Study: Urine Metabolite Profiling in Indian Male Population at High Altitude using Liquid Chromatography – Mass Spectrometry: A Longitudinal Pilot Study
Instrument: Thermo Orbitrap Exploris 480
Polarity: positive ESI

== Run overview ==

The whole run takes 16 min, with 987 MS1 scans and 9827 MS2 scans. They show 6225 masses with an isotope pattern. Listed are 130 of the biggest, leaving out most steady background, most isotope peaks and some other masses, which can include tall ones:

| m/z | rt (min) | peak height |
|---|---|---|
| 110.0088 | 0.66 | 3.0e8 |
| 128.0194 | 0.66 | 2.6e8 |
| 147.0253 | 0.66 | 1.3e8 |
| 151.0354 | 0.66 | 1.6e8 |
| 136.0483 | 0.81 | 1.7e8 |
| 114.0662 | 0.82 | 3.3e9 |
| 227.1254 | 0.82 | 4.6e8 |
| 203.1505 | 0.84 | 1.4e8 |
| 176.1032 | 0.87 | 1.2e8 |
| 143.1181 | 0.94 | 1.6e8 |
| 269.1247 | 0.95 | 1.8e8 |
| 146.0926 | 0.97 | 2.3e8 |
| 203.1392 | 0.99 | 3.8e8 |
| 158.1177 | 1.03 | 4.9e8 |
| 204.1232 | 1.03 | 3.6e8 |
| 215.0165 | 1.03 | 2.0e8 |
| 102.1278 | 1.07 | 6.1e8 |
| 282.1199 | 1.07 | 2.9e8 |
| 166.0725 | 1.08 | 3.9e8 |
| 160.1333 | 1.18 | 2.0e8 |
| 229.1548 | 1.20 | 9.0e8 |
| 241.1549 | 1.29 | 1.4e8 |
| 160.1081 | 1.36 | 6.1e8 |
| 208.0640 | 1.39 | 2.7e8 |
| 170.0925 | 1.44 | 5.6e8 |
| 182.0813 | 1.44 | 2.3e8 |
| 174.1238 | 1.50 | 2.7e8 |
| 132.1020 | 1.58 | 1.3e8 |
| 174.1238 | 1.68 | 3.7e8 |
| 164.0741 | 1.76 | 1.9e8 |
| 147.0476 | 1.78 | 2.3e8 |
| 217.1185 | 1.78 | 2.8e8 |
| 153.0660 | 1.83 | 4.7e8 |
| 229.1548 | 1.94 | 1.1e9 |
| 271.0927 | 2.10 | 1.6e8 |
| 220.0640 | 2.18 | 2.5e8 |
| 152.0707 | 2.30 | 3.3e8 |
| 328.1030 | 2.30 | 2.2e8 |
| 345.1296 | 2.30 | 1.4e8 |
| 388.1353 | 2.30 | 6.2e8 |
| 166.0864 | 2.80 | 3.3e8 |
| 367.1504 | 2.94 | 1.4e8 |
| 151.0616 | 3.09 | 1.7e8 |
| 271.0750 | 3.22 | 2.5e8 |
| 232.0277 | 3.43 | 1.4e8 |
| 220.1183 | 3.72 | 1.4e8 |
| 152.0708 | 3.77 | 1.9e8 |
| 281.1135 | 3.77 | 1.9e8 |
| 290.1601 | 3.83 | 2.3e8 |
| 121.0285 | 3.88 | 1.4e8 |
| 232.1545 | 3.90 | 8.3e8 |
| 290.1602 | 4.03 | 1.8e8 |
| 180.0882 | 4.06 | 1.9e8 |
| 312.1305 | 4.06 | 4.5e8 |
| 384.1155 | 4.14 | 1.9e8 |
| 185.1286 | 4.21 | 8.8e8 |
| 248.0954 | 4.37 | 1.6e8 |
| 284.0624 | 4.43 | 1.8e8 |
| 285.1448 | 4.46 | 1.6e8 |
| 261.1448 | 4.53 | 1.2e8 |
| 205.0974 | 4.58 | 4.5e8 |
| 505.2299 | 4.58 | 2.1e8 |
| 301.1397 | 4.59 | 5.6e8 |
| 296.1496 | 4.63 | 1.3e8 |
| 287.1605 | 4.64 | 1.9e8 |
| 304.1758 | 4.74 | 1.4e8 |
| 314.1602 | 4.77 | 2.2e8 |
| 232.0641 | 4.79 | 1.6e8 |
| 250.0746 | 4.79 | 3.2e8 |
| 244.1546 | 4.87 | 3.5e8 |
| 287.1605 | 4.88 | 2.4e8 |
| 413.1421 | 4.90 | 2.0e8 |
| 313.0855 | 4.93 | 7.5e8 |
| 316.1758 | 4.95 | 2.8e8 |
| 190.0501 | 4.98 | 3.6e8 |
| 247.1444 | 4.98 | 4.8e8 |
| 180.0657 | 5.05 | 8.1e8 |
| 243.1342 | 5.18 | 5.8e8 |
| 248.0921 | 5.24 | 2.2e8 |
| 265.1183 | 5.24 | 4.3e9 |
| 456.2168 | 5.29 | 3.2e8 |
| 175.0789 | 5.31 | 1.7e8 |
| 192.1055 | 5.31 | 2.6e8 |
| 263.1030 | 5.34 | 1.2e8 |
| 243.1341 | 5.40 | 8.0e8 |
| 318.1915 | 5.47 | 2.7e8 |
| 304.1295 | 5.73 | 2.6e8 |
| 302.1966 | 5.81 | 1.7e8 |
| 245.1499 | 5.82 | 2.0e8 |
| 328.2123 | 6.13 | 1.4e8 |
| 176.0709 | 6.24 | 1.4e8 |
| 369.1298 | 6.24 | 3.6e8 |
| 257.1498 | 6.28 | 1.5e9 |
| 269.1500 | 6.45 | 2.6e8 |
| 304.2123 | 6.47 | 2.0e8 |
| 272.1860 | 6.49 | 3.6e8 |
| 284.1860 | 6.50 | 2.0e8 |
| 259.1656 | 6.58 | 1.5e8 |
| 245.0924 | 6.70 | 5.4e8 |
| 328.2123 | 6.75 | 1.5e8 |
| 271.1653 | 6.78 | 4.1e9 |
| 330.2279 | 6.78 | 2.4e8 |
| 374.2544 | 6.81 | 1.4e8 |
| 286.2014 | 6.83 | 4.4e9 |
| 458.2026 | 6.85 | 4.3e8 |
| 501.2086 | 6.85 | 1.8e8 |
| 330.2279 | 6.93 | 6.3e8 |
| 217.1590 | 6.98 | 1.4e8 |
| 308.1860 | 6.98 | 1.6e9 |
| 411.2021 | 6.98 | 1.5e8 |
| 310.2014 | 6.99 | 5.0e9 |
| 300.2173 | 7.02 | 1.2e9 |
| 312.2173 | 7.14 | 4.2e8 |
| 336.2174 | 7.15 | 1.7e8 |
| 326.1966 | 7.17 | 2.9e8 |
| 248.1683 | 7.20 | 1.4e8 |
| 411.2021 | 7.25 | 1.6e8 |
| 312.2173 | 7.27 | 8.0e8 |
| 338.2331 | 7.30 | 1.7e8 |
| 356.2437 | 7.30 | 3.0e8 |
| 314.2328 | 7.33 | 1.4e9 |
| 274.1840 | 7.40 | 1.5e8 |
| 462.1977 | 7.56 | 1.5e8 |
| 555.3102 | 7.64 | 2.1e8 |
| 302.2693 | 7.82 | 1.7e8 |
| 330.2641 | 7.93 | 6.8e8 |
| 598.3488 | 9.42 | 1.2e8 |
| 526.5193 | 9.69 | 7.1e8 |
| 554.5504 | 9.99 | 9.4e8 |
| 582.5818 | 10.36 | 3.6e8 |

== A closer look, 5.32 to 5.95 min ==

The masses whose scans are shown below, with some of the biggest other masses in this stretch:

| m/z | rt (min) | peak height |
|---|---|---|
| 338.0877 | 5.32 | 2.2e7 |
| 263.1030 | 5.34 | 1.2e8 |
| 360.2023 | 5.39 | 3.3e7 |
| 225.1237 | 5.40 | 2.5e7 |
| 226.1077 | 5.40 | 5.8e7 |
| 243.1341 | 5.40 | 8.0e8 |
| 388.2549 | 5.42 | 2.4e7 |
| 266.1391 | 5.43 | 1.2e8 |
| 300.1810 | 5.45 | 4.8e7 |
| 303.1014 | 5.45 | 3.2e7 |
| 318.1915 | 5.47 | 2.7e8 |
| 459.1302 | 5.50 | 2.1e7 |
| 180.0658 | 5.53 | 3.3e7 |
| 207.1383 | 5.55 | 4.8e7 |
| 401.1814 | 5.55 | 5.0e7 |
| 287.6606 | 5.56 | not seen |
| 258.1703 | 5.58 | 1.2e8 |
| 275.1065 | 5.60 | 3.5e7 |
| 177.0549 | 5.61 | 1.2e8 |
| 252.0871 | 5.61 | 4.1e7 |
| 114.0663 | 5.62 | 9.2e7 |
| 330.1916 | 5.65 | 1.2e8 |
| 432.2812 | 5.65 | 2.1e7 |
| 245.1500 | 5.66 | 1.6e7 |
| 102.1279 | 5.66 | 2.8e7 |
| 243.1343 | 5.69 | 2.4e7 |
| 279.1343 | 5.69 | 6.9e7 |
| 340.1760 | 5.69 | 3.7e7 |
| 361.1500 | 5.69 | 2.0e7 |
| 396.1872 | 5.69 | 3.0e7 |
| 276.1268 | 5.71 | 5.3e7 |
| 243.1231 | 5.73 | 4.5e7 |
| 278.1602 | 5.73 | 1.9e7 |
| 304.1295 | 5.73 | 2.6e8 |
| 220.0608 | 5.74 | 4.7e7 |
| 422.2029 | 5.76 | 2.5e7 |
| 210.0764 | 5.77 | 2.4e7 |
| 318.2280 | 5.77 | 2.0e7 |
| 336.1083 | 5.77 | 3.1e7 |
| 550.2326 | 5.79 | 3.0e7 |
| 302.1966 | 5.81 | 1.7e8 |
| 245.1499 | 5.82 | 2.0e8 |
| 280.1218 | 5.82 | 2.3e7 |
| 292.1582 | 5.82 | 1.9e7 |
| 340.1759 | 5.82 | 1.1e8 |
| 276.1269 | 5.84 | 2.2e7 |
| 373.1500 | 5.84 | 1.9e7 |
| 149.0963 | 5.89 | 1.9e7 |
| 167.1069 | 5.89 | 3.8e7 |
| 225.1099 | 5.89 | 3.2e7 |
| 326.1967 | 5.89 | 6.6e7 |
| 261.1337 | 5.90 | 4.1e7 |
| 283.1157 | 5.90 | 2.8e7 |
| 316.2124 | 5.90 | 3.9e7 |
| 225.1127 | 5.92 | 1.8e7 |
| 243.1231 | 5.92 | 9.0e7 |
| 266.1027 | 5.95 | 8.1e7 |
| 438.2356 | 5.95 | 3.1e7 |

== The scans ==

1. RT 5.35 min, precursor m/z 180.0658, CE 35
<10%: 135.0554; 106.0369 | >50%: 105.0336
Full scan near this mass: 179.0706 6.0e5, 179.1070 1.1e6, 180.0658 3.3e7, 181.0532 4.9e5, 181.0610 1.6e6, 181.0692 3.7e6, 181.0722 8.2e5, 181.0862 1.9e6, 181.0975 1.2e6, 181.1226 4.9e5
Ion formula C9H10NO3+; adduct and structure open. (p = 1.00). Likely class: Benzene and substituted derivatives.
Annotated peaks:
105.0336 C7H5O+

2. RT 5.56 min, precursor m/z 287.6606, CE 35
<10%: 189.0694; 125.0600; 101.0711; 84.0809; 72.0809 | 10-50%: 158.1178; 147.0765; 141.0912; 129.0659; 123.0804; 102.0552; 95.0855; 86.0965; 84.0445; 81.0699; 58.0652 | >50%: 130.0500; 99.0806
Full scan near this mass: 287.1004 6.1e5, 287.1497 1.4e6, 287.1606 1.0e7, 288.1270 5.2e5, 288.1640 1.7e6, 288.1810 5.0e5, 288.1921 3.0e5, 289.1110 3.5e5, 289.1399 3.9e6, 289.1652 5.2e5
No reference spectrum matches. Formula: undetermined. Small ions: 86.0965 C5H12N+, 84.0809 C5H10N+, 84.0445 C4H6NO+, 81.0699 C6H9+, 72.0809 C4H10N+, 58.0652 C3H8N+. Often a marker: 86.0965 (leucine or isoleucine immonium), 84.0445 (glutamate or glutamine fragment); isomers are possible.

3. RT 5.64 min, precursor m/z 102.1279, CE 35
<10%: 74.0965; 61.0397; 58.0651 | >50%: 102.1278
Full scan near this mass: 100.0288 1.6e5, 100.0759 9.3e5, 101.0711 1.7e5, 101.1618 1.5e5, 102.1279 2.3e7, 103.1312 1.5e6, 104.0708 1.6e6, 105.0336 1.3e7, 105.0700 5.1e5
Ion C6H16N+, likely [M+H]+ of C6H15N; structure open. (p = 0.78). Likely class: Organonitrogen compounds.
Annotated peaks:
58.0651 C3H8N+
74.0965 C4H12N+
102.1278 precursor
Possible structures for C6H15N [M+H]+ (probability):
Triethylamine, CCN(CC)CC (41%)
hexylamine, CCCCCCN (14%)
1,3-Dimethylbutylamine, CC(C)CC(C)N (4%)
other (41%)

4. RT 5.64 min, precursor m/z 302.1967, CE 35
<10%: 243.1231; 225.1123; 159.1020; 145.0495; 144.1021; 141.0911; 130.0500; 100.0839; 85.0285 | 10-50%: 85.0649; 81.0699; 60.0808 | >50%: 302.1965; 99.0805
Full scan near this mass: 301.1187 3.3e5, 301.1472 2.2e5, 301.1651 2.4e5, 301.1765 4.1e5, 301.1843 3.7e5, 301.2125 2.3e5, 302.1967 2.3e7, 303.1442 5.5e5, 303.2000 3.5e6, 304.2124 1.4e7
Ion C15H28NO5+, likely [M+H]+ of C15H27NO5; structure open. (p = 0.86). Likely class: Fatty Acyls.
Annotated peaks:
60.0808 C3H10N+
81.0699 C6H9+
85.0285 C4H5O2+
85.0649 C5H9O+
99.0805 C6H11O+
141.0911 C8H13O2+
243.1231 C12H19O5+
302.1965 precursor

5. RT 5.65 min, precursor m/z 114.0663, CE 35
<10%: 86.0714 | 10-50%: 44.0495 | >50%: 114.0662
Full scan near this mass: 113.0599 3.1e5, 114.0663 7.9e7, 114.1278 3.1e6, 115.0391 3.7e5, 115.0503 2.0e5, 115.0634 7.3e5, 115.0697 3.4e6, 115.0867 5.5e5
[M+H]+ of C4H7N3O, probably Creatinine, CN1CC(=O)NC1=N. (p = 0.84).
Annotated peaks:
44.0495 C2H6N+
86.0714 C3H8N3+
114.0662 precursor
Possible structures for C4H7N3O [M+H]+ (probability):
Creatinine, CN1CC(=O)NC1=N (84%)
other (16%)

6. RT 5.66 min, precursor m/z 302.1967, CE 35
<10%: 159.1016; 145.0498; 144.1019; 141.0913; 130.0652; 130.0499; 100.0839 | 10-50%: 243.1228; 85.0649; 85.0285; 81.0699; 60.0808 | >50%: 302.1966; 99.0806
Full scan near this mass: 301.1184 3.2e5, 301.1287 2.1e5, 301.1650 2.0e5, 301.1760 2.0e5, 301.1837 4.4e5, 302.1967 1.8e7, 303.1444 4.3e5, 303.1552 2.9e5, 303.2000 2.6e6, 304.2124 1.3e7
Ion C15H28NO5+, likely [M+H]+ of C15H27NO5; structure open. (p = 0.86). Likely class: Fatty Acyls.
Annotated peaks:
60.0808 C3H10N+
81.0699 C6H9+
85.0285 C4H5O2+
85.0649 C5H9O+
99.0806 C6H11O+
130.0499 C5H8NO3+
141.0913 C8H13O2+
243.1228 C12H19O5+
302.1966 precursor

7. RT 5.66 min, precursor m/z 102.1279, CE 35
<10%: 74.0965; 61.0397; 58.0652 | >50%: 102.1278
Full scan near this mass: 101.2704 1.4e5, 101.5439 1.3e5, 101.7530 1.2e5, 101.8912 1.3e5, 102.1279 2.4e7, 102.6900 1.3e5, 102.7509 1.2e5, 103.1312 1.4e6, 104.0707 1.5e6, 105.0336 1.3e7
Ion C6H16N+, likely [M+H]+ of C6H15N; structure open. (p = 0.86). Likely class: Organonitrogen compounds.
Annotated peaks:
58.0652 C3H8N+
74.0965 C4H12N+
102.1278 precursor
Possible structures for C6H15N [M+H]+ (probability):
Triethylamine, CCN(CC)CC (41%)
hexylamine, CCCCCCN (13%)
other (46%)

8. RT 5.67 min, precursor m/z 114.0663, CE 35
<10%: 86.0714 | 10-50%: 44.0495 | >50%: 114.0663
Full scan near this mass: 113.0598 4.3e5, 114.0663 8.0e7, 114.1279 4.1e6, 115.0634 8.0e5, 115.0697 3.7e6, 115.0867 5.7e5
[M+H]+ of C4H7N3O, probably Creatinine, CN1CC(=O)NC1=N. (p = 0.85).
Annotated peaks:
44.0495 C2H6N+
86.0714 C3H8N3+
114.0663 precursor
Possible structures for C4H7N3O [M+H]+ (probability):
Creatinine, CN1CC(=O)NC1=N (85%)
other (15%)

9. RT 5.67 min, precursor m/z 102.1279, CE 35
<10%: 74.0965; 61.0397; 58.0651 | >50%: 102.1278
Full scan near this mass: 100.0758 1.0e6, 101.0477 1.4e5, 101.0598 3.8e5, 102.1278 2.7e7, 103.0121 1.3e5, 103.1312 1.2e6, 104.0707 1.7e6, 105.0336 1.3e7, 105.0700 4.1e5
Ion C6H16N+, likely [M+H]+ of C6H15N; structure open. (p = 0.88). Likely class: Organonitrogen compounds.
Annotated peaks:
58.0651 C3H8N+
74.0965 C4H12N+
102.1278 precursor
Possible structures for C6H15N [M+H]+ (probability):
Triethylamine, CCN(CC)CC (41%)
hexylamine, CCCCCCN (13%)
1,3-Dimethylbutylamine, CC(C)CC(C)N (3%)
other (43%)

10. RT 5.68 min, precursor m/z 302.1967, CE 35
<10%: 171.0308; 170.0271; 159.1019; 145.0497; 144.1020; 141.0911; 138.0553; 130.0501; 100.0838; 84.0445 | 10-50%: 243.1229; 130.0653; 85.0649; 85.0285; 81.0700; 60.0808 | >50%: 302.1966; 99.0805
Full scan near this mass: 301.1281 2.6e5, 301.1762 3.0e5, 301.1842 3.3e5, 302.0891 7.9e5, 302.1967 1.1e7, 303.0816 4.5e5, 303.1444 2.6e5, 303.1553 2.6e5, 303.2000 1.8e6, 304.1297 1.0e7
Ion C15H28NO5+, likely [M+H]+ of C15H27NO5; structure open. (p = 0.76).
Annotated peaks:
60.0808 C3H10N+
81.0700 C6H9+
85.0285 C4H5O2+
85.0649 C5H9O+
99.0805 C6H11O+
130.0501 C5H8NO3+
130.0653 C9H8N+
138.0553 C7H8NO2+
141.0911 C8H13O2+
145.0497 C6H9O4+
243.1229 C12H19O5+
302.1966 precursor

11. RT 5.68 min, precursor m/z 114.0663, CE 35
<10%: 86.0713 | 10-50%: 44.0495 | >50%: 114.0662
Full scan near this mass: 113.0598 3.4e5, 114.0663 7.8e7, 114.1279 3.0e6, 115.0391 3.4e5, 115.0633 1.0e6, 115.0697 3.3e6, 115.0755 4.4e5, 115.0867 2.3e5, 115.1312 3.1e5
[M+H]+ of C4H7N3O, probably Creatinine, CN1CC(=O)NC1=N. (p = 0.85).
Annotated peaks:
44.0495 C2H6N+
86.0713 C3H8N3+
114.0662 precursor
Possible structures for C4H7N3O [M+H]+ (probability):
Creatinine, CN1CC(=O)NC1=N (85%)
other (15%)

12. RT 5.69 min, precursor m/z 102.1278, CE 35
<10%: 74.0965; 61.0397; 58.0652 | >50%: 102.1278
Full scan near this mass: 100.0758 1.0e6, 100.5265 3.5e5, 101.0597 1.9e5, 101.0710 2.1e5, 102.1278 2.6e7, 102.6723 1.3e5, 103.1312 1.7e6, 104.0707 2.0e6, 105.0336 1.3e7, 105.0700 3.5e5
Ion C6H16N+, likely [M+H]+ of C6H15N; structure open. (p = 0.78). Likely class: Organonitrogen compounds.
Annotated peaks:
58.0652 C3H8N+
74.0965 C4H12N+
102.1278 precursor
Possible structures for C6H15N [M+H]+ (probability):
Triethylamine, CCN(CC)CC (41%)
hexylamine, CCCCCCN (13%)
other (46%)

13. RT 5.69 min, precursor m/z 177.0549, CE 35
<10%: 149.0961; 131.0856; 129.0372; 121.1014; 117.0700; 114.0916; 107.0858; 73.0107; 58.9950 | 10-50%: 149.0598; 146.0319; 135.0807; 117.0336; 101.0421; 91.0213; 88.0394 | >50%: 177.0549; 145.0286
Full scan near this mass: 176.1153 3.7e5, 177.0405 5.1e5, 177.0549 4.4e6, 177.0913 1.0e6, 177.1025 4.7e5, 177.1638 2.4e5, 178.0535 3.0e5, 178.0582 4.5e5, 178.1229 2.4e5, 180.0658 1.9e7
Ion C10H9O3+, likely [M+H]+ of C10H8O3; structure open. (p = 0.79).
Annotated peaks:
117.0336 C8H5O+
145.0286 C9H5O2+
149.0598 C9H9O2+
177.0549 precursor

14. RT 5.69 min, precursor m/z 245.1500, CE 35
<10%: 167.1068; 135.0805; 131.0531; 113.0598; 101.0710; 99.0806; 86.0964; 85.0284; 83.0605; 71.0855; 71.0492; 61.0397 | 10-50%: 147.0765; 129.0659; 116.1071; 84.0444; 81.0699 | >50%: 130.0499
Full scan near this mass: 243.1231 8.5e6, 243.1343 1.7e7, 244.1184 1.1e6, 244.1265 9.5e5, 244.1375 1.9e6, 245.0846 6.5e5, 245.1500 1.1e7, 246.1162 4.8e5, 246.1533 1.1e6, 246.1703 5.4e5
[M+H]+ of C11H20N2O4; probably hexanoylglutamine, CCCCCC(=O)NC(CCC(N)=O)C(=O)O or a near isomer. (p = 0.85). Likely class: Carboxylic acids and derivatives.
Annotated peaks:
71.0492 C4H7O+
81.0699 C6H9+
83.0605 C4H7N2+
84.0444 C4H6NO+
99.0806 C6H11O+
101.0710 C4H9N2O+
116.1071 C6H14NO+
129.0659 C5H9N2O2+
130.0499 C5H8NO3+
147.0765 C5H11N2O3+
Possible structures for C11H20N2O4 [M+H]+ (probability):
hexanoylglutamine, CCCCCC(=O)NC(CCC(N)=O)C(=O)O (46%)
isocaproylglutamine, CC(C)CCC(=O)NC(CCC(N)=O)C(=O)O (29%)
other (25%)

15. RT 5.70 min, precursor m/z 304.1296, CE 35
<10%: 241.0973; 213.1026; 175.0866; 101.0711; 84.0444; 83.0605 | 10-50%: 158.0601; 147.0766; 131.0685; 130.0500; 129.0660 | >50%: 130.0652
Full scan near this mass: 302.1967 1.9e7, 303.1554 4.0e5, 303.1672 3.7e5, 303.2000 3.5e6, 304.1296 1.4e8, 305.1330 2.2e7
[M+H]+ of C15H17N3O4, probably indol-3-ylacetylglutamine, NC(=O)CCC(NC(=O)Cc1c[nH]c2ccccc12)C(=O)O. (p = 0.72). Likely class: Carboxylic acids and derivatives.
Annotated peaks:
129.0660 C5H9N2O2+
130.0500 C5H8NO3+
130.0652 C9H8N+ indolylmethyl (quinolinium)
147.0766 C5H11N2O3+
158.0601 C10H8NO+
175.0866 C10H11N2O+
Possible structures for C15H17N3O4 [M+H]+ (probability):
indol-3-ylacetylglutamine, NC(=O)CCC(NC(=O)Cc1c[nH]c2ccccc12)C(=O)O (72%)
other (28%)

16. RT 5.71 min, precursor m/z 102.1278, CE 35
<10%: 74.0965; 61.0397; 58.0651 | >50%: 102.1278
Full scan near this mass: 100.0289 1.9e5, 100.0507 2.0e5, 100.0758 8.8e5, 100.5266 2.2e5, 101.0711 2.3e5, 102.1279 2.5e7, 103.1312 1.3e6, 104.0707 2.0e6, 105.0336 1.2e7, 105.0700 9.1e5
Ion C6H16N+, likely [M+H]+ of C6H15N; structure open. (p = 0.87). Likely class: Organonitrogen compounds.
Annotated peaks:
58.0651 C3H8N+
74.0965 C4H12N+
102.1278 precursor
Possible structures for C6H15N [M+H]+ (probability):
Triethylamine, CCN(CC)CC (41%)
hexylamine, CCCCCCN (13%)
other (46%)

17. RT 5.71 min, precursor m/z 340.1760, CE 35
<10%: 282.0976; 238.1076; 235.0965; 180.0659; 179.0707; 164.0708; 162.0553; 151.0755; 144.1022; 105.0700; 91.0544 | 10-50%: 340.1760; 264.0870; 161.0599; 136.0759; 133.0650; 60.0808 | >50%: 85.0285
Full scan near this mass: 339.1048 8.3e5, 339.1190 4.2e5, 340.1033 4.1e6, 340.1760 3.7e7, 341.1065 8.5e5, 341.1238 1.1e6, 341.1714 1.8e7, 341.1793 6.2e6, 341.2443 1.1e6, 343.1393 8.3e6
Tentatively the lipid CAR 10:4;O2 (C17H25NO6, [M+H]+). (p = 0.50).
Annotated peaks:
60.0808 C3H10N+
85.0285 C4H5O2+
91.0544 C7H7+
105.0700 C8H9+
133.0650 C9H9O+
136.0759 C8H10NO+
144.1022 C7H14NO2+
151.0755 C9H11O2+
161.0599 C10H9O2+
162.0553 C9H8NO2+
164.0708 C9H10NO2+
179.0707 C10H11O3+
180.0659 C9H10NO3+
235.0965 C13H15O4+
238.1076 C12H16NO4+
282.0976 C13H16NO6+
340.1760 precursor

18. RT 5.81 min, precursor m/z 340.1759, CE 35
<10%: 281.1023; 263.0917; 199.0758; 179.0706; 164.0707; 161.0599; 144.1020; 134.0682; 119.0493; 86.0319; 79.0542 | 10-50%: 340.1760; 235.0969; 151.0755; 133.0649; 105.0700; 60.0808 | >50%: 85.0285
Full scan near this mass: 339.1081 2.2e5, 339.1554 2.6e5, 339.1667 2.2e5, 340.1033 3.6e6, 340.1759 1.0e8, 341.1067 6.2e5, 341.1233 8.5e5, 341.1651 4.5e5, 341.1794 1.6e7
Tentatively the lipid CAR 10:4;O2 (C17H25NO6, [M+H]+). (p = 0.54).
Annotated peaks:
60.0808 C3H10N+
85.0285 C4H5O2+
105.0700 C8H9+
133.0649 C9H9O+
151.0755 C9H11O2+
161.0599 C10H9O2+
179.0706 C10H11O3+
235.0969 C13H15O4+
281.1023 C14H17O6+
340.1760 precursor

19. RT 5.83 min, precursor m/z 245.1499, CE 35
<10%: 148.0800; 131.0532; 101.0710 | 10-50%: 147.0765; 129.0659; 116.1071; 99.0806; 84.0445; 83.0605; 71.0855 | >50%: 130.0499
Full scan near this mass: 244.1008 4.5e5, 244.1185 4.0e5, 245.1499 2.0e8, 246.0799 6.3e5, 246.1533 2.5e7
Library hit: CCCCCC(=O)NC(CCC(N)=O)C(=O)O; C11H20N2O4; [M+H]+.
Annotated peaks:
71.0855 C5H11+
83.0605 C4H7N2+
84.0445 C4H6NO+
99.0806 C6H11O+
101.0710 C4H9N2O+
116.1071 C6H14NO+
129.0659 C5H9N2O2+
130.0499 C5H8NO3+
147.0765 C5H11N2O3+

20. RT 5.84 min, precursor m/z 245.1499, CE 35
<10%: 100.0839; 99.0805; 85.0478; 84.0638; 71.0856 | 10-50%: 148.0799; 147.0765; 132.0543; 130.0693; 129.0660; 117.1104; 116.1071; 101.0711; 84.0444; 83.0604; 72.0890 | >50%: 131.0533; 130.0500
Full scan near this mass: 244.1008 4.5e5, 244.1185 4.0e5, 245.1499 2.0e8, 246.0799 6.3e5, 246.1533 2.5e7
[M+H]+ of C11H20N2O4; probably hexanoylglutamine, CCCCCC(=O)NC(CCC(N)=O)C(=O)O or a near isomer. (p = 0.89). Likely class: Carboxylic acids and derivatives.
Annotated peaks:
71.0856 C5H11+
83.0604 C4H7N2+
84.0444 C4H6NO+
99.0805 C6H11O+
101.0711 C4H9N2O+
116.1071 C6H14NO+
129.0660 C5H9N2O2+
130.0500 C5H8NO3+
147.0765 C5H11N2O3+
Possible structures for C11H20N2O4 [M+H]+ (probability):
hexanoylglutamine, CCCCCC(=O)NC(CCC(N)=O)C(=O)O (36%)
other (64%)

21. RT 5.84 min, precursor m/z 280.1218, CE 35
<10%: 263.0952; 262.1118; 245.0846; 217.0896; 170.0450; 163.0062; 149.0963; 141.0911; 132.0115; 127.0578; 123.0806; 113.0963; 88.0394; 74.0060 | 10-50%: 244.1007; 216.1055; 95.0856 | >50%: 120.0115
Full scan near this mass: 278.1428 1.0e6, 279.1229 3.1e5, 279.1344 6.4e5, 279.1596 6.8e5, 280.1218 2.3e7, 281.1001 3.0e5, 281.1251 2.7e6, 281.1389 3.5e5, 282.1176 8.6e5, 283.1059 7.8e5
Ion C11H22NO5S+, likely [M+H]+ of C11H21NO5S; structure open. (p = 0.99). Likely class: Carboxylic acids and derivatives.
Annotated peaks:
74.0060 C2H4NS+
88.0394 C3H6NO2+
95.0856 C7H11+
120.0115 C3H6NO2S+
123.0806 C8H11O+
127.0578 C7H11S+
132.0115 C4H6NO2S+
141.0911 C8H13O2+
216.1055 C10H18NO2S+
217.0896 C10H17O3S+
244.1007 C11H18NO3S+
262.1118 C11H20NO4S+
263.0952 C11H19O5S+
Possible structures for C11H21NO5S [M+H]+ (probability):
CCCCCC(O)C(SCC(N)C(=O)O)C(=O)O (in silico) (15%)
other (85%)

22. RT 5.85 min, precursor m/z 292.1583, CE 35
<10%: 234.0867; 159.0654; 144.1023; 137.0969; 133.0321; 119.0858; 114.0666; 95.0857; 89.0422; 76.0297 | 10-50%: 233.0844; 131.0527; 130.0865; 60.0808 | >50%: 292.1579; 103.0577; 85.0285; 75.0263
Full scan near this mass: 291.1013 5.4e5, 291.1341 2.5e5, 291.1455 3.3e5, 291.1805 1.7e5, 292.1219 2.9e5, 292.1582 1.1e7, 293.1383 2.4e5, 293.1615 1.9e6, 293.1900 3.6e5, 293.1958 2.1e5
Best ion formula, uncertain: C13H26NO4S+. (p = 0.76).
Annotated peaks:
60.0808 C3H10N+
75.0263 C3H7S+
85.0285 C4H5O2+
89.0422 C4H9S+
95.0857 C7H11+
103.0577 C5H11S+
119.0858 C9H11+
130.0865 C6H12NO2+
131.0527 C6H11OS+
133.0321 C5H9O2S+
137.0969 C9H13O+
144.1023 C7H14NO2+
159.0654 C7H11O4+
233.0844 C10H17O4S+
292.1579 precursor

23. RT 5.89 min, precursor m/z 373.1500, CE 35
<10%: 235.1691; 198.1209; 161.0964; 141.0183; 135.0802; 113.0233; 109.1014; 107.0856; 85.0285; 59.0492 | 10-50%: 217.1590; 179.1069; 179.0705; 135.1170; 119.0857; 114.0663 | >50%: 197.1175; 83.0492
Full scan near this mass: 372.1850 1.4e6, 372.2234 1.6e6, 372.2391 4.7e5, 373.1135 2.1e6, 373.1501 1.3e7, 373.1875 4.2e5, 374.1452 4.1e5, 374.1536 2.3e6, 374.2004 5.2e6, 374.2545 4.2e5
Ion C17H25O9+, likely [M+H]+ of C17H24O9; structure open. (p = 0.97).
Annotated peaks:
59.0492 C3H7O+
83.0492 C5H7O+
85.0285 C4H5O2+
107.0856 C8H11+
109.1014 C8H13+
113.0233 C5H5O3+
119.0857 C9H11+
135.0802 C9H11O+
135.1170 C10H15+
141.0183 C6H5O4+
161.0964 C11H13O+
179.0705 C10H11O3+
179.1069 C11H15O2+
197.1175 C11H17O3+
217.1590 C15H21O+

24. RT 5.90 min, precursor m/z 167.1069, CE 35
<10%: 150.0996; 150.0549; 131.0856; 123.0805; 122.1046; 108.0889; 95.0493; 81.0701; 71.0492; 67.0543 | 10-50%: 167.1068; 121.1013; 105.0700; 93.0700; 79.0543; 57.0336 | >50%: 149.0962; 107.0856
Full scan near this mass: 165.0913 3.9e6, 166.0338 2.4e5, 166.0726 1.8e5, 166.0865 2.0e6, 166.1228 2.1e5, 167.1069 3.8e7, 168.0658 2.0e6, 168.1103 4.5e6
Ion formula C10H15O2+; adduct and structure open. May be an in-source fragment. (p = 1.00).
Annotated peaks:
57.0336 C3H5O+
67.0543 C5H7+
71.0492 C4H7O+
79.0543 C6H7+
93.0700 C7H9+
95.0493 C6H7O+
105.0700 C8H9+
107.0856 C8H11+
121.1013 C9H13+
123.0805 C8H11O+
131.0856 C10H11+
149.0962 C10H13O+
167.1068 precursor

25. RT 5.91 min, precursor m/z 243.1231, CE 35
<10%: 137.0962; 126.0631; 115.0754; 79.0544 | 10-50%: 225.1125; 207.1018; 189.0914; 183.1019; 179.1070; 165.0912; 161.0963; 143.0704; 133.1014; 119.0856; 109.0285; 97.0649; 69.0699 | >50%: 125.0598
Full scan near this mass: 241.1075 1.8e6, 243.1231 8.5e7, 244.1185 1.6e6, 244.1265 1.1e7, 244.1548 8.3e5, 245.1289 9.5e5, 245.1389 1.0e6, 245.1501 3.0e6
Ion formula C12H19O5+; adduct and structure open. (p = 1.00).
Annotated peaks:
69.0699 C5H9+
79.0544 C6H7+
97.0649 C6H9O+
109.0285 C6H5O2+
115.0754 C6H11O2+
119.0856 C9H11+
125.0598 C7H9O2+
133.1014 C10H13+
137.0962 C9H13O+
143.0704 C7H11O3+
161.0963 C11H13O+
165.0912 C10H13O2+
179.1070 C11H15O2+
183.1019 C10H15O3+
189.0914 C12H13O2+
207.1018 C12H15O3+
225.1125 C12H17O4+

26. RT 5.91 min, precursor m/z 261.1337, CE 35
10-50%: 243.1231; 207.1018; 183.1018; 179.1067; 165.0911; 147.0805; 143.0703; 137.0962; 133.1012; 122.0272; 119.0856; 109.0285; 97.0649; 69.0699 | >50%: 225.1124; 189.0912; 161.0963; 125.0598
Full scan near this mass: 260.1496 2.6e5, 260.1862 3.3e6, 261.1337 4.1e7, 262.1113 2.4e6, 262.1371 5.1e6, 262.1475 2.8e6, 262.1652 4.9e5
Ion C12H21O6+, likely [M+H]+ of C12H20O6; structure open. (p = 0.95).
Annotated peaks:
69.0699 C5H9+
97.0649 C6H9O+
109.0285 C6H5O2+
119.0856 C9H11+
125.0598 C7H9O2+
133.1012 C10H13+
137.0962 C9H13O+
143.0703 C7H11O3+
147.0805 C10H11O+
161.0963 C11H13O+
165.0911 C10H13O2+
179.1067 C11H15O2+
183.1018 C10H15O3+
189.0912 C12H13O2+
207.1018 C12H15O3+
225.1124 C12H17O4+
243.1231 C12H19O5+

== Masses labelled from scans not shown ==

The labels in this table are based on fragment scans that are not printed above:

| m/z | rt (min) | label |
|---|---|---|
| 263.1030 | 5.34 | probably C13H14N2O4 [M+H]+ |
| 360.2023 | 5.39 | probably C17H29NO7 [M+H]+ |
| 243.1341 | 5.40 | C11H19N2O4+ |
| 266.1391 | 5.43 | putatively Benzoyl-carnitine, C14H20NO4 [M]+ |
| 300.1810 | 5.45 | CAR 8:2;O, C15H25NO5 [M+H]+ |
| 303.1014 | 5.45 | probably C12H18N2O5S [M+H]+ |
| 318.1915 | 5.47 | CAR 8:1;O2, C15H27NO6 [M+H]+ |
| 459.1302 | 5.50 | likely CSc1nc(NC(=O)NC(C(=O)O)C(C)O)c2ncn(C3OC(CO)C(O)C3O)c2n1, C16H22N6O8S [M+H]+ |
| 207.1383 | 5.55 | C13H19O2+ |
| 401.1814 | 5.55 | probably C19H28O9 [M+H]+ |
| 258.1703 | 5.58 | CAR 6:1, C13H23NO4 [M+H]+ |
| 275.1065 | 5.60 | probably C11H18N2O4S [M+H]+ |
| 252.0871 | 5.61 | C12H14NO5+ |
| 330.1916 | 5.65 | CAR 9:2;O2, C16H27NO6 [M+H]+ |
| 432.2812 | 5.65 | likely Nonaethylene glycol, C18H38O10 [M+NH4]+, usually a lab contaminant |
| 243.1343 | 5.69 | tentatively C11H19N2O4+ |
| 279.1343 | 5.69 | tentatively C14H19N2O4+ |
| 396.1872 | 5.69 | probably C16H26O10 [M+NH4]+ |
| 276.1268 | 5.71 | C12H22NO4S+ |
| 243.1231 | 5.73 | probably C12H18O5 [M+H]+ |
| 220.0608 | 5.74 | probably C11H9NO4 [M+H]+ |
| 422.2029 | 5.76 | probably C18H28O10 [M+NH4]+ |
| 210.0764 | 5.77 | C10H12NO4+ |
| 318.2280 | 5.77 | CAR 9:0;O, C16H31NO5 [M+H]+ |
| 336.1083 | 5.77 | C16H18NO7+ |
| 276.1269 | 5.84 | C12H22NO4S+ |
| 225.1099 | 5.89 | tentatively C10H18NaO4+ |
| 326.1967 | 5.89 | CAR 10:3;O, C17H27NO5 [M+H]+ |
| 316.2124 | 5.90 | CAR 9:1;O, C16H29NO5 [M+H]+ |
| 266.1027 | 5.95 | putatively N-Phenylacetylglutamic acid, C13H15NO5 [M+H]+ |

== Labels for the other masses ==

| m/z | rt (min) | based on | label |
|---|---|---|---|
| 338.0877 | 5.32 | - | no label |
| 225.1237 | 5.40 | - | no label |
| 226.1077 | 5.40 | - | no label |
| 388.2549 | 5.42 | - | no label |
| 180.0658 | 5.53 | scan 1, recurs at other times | C9H10NO3+ (perhaps background, or a peak's tail) |
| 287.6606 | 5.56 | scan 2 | no label |
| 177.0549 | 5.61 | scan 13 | probably C10H8O3 [M+H]+ |
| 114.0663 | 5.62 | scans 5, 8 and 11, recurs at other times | likely Creatinine, C4H7N3O [M+H]+ (perhaps background, or a peak's tail) |
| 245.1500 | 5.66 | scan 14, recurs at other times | likely hexanoylglutamine or an isomer, C11H20N2O4 [M+H]+ (perhaps background, or a peak's tail) |
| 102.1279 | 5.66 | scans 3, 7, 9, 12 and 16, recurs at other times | probably C6H15N [M+H]+ (perhaps background, or a peak's tail) |
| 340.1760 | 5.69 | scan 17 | tentatively CAR 10:4;O2, C17H25NO6 [M+H]+ |
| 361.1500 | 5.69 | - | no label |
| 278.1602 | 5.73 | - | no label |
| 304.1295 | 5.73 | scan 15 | likely indol-3-ylacetylglutamine, C15H17N3O4 [M+H]+ |
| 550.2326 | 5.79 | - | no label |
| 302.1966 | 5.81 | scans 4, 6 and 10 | probably C15H27NO5 [M+H]+ |
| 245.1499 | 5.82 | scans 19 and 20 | putatively CCCCCC(=O)NC(CCC(N)=O)C(=O)O, C11H20N2O4 [M+H]+ |
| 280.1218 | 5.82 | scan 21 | probably C11H21NO5S [M+H]+ |
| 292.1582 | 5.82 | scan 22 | tentatively C13H26NO4S+ |
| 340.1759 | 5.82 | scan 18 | tentatively CAR 10:4;O2, C17H25NO6 [M+H]+ |
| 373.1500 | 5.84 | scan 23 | probably C17H24O9 [M+H]+ |
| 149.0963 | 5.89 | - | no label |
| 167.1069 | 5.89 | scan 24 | C10H15O2+ |
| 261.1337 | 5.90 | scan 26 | probably C12H20O6 [M+H]+ |
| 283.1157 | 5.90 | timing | probably [M+Na]+ of the molecule that gives 261.1337 (C12H20O6) |
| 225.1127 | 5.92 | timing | probably [M+H-2H2O]+ of the molecule that gives 261.1337 (C12H20O6) |
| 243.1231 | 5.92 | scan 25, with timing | probably [M+H-H2O]+ of the molecule that gives 261.1337 (C12H20O6) |
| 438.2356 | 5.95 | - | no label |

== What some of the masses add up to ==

- At 5.90 min, 4 masses probably come from one molecule, C12H20O6: 261.1337 [M+H]+, 283.1157 [M+Na]+, 243.1231 [M+H-H2O]+ and 225.1127 [M+H-2H2O]+.